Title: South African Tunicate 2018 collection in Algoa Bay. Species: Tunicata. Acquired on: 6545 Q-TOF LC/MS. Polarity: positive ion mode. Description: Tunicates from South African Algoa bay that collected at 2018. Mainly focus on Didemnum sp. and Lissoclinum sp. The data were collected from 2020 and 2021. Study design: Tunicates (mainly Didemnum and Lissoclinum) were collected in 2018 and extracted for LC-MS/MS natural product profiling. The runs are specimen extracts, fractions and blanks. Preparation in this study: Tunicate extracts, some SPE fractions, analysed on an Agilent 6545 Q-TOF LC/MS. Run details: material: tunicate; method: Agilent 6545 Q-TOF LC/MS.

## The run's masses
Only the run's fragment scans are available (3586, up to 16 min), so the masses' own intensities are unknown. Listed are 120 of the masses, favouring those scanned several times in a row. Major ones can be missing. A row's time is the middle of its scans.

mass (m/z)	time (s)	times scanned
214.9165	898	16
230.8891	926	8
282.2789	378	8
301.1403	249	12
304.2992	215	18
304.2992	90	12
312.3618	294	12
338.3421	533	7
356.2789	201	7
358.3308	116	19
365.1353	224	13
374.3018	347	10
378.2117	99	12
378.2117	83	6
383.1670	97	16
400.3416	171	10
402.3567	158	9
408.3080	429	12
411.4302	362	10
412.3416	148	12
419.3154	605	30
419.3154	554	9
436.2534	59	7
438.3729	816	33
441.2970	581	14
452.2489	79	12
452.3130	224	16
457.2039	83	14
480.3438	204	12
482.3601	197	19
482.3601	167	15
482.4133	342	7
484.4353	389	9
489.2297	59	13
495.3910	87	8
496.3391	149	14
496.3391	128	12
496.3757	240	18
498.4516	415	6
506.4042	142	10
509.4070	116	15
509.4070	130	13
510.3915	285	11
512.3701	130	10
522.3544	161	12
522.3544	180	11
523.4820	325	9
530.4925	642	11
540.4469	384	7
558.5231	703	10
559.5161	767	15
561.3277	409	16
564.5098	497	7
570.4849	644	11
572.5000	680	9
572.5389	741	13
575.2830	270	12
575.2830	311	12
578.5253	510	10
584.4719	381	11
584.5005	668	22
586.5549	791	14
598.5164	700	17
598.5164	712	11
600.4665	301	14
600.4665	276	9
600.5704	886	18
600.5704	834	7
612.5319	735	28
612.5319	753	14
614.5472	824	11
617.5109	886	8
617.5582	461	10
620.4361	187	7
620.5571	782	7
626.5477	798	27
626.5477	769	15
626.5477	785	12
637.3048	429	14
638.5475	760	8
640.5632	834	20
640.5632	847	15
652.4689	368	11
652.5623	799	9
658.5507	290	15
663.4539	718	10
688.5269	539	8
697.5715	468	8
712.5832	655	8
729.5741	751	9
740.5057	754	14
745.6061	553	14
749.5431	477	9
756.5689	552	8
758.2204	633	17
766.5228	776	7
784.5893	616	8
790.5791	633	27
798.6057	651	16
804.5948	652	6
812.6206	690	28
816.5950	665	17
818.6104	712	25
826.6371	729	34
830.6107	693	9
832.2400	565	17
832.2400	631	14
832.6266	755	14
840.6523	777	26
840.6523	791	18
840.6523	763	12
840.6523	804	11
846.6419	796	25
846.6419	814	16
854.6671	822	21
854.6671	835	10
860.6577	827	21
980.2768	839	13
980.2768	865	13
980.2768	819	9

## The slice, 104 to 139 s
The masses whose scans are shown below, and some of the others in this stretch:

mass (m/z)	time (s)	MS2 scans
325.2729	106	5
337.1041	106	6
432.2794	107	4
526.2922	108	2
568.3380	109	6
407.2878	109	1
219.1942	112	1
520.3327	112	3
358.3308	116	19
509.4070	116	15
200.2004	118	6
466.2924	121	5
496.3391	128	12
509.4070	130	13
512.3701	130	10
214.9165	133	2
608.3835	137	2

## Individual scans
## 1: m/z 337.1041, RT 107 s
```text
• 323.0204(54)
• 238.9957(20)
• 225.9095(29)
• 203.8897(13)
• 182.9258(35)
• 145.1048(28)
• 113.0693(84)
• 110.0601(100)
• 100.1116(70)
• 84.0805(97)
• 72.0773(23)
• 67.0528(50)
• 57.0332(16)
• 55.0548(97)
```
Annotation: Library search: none. No confident formula. Small ions: 110.0601 C6H8NO+, 100.1116 C6H14N+, 84.0805 C5H10N+, 57.0332 C3H5O+, 55.0548 C4H7+.

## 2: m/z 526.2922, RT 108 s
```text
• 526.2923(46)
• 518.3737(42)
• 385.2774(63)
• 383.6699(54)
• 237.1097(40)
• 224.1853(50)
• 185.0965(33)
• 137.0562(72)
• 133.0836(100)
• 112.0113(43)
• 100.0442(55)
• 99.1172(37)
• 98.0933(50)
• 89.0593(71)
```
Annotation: Best ion formula, uncertain: C27H45NO7P+. A better scan would help confirm this.

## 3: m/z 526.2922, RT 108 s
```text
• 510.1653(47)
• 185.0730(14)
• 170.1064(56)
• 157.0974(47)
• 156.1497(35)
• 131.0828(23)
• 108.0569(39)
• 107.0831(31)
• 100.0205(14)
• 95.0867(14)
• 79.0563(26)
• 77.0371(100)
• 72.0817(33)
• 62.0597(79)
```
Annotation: Best ion formula, uncertain: C30H36N7O2+.

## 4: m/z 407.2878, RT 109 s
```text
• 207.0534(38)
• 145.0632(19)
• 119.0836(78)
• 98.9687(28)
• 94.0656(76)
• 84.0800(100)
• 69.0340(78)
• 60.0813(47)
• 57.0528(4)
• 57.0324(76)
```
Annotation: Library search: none. No confident formula. Small ions: 94.0656 C6H8N+, 84.0800 C5H10N+, 69.0340 C4H5O+, 60.0813 C3H10N+.

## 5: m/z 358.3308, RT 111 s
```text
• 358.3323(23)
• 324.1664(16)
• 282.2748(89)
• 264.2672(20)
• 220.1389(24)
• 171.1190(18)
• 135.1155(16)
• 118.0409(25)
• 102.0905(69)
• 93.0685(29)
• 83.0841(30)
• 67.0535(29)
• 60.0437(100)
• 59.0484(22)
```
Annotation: Best ion formula, uncertain: C21H44NO3+.

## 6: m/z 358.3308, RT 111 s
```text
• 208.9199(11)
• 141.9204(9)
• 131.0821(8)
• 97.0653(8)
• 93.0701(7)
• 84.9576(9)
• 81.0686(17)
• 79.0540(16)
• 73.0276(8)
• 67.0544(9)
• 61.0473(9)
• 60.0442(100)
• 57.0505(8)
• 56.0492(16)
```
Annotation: Best ion formula, uncertain: C21H44NO3+.
Peak formulas, by exact mass: 97.0653: C6H9O+; 93.0701: C7H9+; 79.0540: C6H7+; 73.0276: C3H5O2+; 67.0544: C5H7+; 60.0442: C2H6NO+; 56.0492: C3H6N+

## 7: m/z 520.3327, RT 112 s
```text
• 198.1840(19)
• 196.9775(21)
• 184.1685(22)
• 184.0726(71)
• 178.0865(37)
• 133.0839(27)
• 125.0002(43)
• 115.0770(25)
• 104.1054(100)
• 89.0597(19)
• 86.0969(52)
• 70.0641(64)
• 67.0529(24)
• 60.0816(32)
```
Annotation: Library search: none. No confident formula. Small ions: 89.0597 C4H9O2+, 86.0969 C5H12N+, 60.0816 C3H10N+.

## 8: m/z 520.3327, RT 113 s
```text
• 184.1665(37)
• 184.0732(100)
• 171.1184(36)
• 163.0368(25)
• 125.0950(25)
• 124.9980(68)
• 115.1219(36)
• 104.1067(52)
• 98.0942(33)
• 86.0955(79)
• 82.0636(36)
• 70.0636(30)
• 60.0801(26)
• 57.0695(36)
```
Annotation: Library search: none. No confident formula. Small ions: 104.1067 C5H14NO+, 86.0955 C5H12N+, 60.0801 C3H10N+, 57.0695 C4H9+.

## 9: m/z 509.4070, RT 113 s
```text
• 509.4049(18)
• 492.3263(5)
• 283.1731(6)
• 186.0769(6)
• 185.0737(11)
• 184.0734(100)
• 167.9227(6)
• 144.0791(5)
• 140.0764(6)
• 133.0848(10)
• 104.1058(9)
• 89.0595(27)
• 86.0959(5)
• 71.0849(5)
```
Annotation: Best ion formula, uncertain: C26H58N2O5P+. Another ion of the same compound would help confirm this.
Peak formulas, by exact mass: 509.4049: precursor; 184.0734: C5H15NO4P+; 86.0959: C5H12N+; 71.0849: C5H11+

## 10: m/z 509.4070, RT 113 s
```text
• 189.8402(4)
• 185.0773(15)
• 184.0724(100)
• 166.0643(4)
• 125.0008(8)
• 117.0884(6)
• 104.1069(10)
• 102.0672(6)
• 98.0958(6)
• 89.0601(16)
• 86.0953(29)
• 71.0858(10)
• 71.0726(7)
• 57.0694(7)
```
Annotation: Best ion formula, uncertain: C26H58N2O5P+. Another ion of the same compound would help confirm this.
Peak formulas, by exact mass: 184.0724: C5H15NO4P+; 104.1069: C5H14NO+; 98.0958: C6H12N+; 71.0858: C5H11+; 57.0694: C4H9+

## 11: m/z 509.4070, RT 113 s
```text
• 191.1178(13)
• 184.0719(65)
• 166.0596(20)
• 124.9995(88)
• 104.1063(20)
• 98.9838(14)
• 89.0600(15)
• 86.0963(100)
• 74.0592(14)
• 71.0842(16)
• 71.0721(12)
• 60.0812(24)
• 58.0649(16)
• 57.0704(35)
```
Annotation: Best ion formula, uncertain: C26H58N2O5P+. Another ion of the same compound would help confirm this.
Peak formulas, by exact mass: 191.1178: C11H15N2O+; 124.9995: C2H6O4P+; 104.1063: C5H14NO+; 98.9838: H4O4P+; 86.0963: C5H12N+; 74.0592: C3H8NO+; 60.0812: C3H10N+; 58.0649: C3H8N+; 57.0704: C4H9+

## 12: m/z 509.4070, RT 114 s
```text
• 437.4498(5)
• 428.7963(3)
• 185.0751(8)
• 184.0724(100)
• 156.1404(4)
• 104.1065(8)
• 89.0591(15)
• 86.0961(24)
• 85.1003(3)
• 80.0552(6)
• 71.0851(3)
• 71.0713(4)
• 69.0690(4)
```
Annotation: Best ion formula, uncertain: C26H58N2O5P+. Another ion of the same compound would help confirm this.
Peak formulas, by exact mass: 184.0724: C5H15NO4P+; 104.1065: C5H14NO+; 86.0961: C5H12N+

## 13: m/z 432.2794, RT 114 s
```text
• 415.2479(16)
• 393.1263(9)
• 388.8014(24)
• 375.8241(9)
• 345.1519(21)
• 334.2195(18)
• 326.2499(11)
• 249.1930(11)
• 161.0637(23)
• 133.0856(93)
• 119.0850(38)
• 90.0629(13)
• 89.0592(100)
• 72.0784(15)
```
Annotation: Best ion formula, uncertain: C18H42NO10+. A better scan would help confirm this.
Peak formulas, by exact mass: 133.0856: C6H13O3+; 119.0850: C9H11+; 89.0592: C4H9O2+

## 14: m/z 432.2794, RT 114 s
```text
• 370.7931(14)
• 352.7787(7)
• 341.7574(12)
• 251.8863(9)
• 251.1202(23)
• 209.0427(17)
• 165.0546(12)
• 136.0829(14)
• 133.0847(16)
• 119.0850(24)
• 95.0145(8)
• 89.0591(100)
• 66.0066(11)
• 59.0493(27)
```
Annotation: Best ion formula, uncertain: C18H42NO10+.
Peak formulas, by exact mass: 165.0546: C9H9O3+; 119.0850: C9H11+; 89.0591: C4H9O2+; 59.0493: C3H7O+

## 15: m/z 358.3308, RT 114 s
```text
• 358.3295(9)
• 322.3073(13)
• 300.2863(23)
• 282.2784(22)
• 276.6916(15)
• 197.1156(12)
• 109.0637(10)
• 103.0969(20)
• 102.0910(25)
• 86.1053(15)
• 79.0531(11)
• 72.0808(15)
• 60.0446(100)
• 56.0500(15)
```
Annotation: Best ion formula, uncertain: C21H44NO3+.
Peak formulas, by exact mass: 358.3295: precursor; 282.2784: C18H36NO+ loss of C3H8O2; 102.0910: C5H12NO+; 72.0808: C4H10N+; 60.0446: C2H6NO+; 56.0500: C3H6N+

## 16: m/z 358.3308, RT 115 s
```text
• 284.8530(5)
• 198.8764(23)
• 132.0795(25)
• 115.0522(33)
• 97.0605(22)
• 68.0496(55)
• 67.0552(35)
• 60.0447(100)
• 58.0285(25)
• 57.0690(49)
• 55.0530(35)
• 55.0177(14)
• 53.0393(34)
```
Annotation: Best ion formula, uncertain: C21H44NO3+.
Ranked candidates: 0.05 3-hydroxypropyl (E)-octadec-9-enoate, CCCCCCCCC=CCCCCCCCC(=O)OCCCO as [M+NH4]+; 0.05 2-amino-3-octadecoxypropanoic acid, CCCCCCCCCCCCCCCCCCOCC(N)C(=O)O as [M+H]+; 0.90 not listed
Peak formulas, by exact mass: 68.0496: C4H6N+; 67.0552: C5H7+; 60.0447: C2H6NO+; 58.0285: C2H4NO+; 57.0690: C4H9+; 55.0177: C3H3O+; 53.0393: C4H5+

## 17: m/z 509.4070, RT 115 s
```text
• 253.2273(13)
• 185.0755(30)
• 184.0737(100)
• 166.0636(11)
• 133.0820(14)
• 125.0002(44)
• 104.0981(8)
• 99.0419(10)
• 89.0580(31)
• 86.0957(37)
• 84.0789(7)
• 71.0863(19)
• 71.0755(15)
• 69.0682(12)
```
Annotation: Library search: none. No confident formula. Small ions: 86.0957 C5H12N+, 71.0863 C5H11+.

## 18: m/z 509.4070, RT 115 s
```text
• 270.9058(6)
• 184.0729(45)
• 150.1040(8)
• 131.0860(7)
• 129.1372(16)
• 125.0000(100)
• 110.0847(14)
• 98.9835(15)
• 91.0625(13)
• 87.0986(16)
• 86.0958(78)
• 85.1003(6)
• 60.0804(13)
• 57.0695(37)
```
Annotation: Best ion formula, uncertain: C26H58N2O5P+. Another ion of the same compound would help confirm this.
Peak formulas, by exact mass: 184.0729: C5H15NO4P+; 131.0860: C10H11+; 125.0000: C2H6O4P+; 98.9835: H4O4P+; 86.0958: C5H12N+; 85.1003: C6H13+; 60.0804: C3H10N+; 57.0695: C4H9+

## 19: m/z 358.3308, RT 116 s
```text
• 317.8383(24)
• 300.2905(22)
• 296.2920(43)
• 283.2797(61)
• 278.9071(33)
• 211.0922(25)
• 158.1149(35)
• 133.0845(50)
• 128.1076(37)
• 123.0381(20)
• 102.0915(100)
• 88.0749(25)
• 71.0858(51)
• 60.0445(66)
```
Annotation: Best ion formula, uncertain: C21H44NO3+.

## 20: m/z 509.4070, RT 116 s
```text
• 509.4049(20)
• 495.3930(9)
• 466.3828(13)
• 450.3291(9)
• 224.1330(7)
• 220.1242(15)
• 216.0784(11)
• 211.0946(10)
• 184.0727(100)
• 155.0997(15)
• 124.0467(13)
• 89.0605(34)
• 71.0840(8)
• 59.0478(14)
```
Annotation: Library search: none. No confident formula. Small ions: 89.0605 C4H9O2+.

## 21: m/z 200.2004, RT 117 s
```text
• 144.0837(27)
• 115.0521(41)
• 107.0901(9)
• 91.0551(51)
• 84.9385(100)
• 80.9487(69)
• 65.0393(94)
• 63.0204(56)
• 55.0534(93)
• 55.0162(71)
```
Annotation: The ion is C12H26NO+. A better scan would help confirm this. Much of the strong signal is not assigned to this ion.

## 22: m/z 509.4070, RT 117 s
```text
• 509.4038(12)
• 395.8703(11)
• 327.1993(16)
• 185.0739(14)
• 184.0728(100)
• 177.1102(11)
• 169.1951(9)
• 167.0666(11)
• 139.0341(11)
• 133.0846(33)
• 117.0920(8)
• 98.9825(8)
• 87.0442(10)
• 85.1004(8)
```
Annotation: Best ion formula, uncertain: C26H58N2O5P+. Another ion of the same compound would help confirm this.
Peak formulas, by exact mass: 509.4038: precursor; 184.0728: C5H15NO4P+; 169.1951: C12H25+; 87.0442: C4H7O2+; 85.1004: C6H13+

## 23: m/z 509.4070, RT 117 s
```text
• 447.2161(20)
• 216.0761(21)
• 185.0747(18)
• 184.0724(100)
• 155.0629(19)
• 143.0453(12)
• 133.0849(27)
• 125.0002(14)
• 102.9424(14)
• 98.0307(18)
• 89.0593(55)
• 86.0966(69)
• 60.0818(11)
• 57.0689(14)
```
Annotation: Best ion formula, uncertain: C26H58N2O5P+. Another ion of the same compound would help confirm this.
Peak formulas, by exact mass: 184.0724: C5H15NO4P+; 125.0002: C2H6O4P+; 86.0966: C5H12N+; 57.0689: C4H9+

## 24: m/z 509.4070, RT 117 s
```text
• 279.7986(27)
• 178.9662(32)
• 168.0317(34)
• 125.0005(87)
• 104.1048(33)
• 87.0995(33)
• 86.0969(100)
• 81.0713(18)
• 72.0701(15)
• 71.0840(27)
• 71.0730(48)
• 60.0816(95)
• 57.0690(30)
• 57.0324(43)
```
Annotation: Best ion formula, uncertain: C26H58N2O5P+. Another ion of the same compound would help confirm this.
Peak formulas, by exact mass: 125.0005: C2H6O4P+; 86.0969: C5H12N+; 60.0816: C3H10N+; 57.0690: C4H9+

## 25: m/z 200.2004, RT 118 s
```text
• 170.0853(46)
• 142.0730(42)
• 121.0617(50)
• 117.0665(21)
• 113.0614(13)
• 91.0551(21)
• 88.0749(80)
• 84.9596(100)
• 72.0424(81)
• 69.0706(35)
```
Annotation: Ion C12H26NO+, likely [M+H]+ of C12H25NO; structure open. Much of the strong signal is not assigned to this ion.

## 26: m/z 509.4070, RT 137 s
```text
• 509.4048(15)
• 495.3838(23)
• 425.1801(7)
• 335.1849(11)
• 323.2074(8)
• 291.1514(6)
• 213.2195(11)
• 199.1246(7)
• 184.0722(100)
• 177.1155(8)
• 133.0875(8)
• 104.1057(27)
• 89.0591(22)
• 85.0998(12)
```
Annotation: Best ion formula, uncertain: C26H58N2O5P+. A better scan would help confirm this.
Peak formulas, by exact mass: 509.4048: precursor; 323.2074: C14H32N2O4P+ loss of C12H26O; 184.0722: C5H15NO4P+

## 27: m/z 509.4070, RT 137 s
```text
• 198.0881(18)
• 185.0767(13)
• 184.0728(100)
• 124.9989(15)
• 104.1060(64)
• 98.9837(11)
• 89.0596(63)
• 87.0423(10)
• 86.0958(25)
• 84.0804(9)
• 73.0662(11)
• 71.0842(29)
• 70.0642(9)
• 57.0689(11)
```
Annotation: Best ion formula, uncertain: C26H58N2O5P+. A better scan would help confirm this.
Peak formulas, by exact mass: 198.0881: C6H17NO4P+; 184.0728: C5H15NO4P+; 104.1060: C5H14NO+; 98.9837: H4O4P+; 86.0958: C5H12N+; 84.0804: C5H10N+; 70.0642: C4H8N+; 57.0689: C4H9+

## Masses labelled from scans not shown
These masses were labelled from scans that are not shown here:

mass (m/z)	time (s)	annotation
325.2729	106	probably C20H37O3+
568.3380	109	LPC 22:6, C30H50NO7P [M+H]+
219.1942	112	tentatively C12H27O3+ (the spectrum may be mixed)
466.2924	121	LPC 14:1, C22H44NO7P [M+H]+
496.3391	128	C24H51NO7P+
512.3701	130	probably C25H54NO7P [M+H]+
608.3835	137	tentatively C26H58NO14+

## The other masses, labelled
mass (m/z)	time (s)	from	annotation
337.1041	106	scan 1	not assigned
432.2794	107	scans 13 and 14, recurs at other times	tentatively C18H42NO10+ (perhaps background, or a peak's tail)
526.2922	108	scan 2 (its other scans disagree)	tentatively C27H45NO7P+
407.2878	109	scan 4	not assigned
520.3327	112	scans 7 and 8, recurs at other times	not assigned (perhaps background, or a peak's tail)
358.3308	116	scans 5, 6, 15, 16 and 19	tentatively C21H44NO3+
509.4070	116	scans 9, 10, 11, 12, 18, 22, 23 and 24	tentatively C26H58N2O5P+
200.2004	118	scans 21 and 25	probably C12H25NO [M+H]+ (the spectrum may be mixed)
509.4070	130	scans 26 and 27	tentatively C26H58N2O5P+
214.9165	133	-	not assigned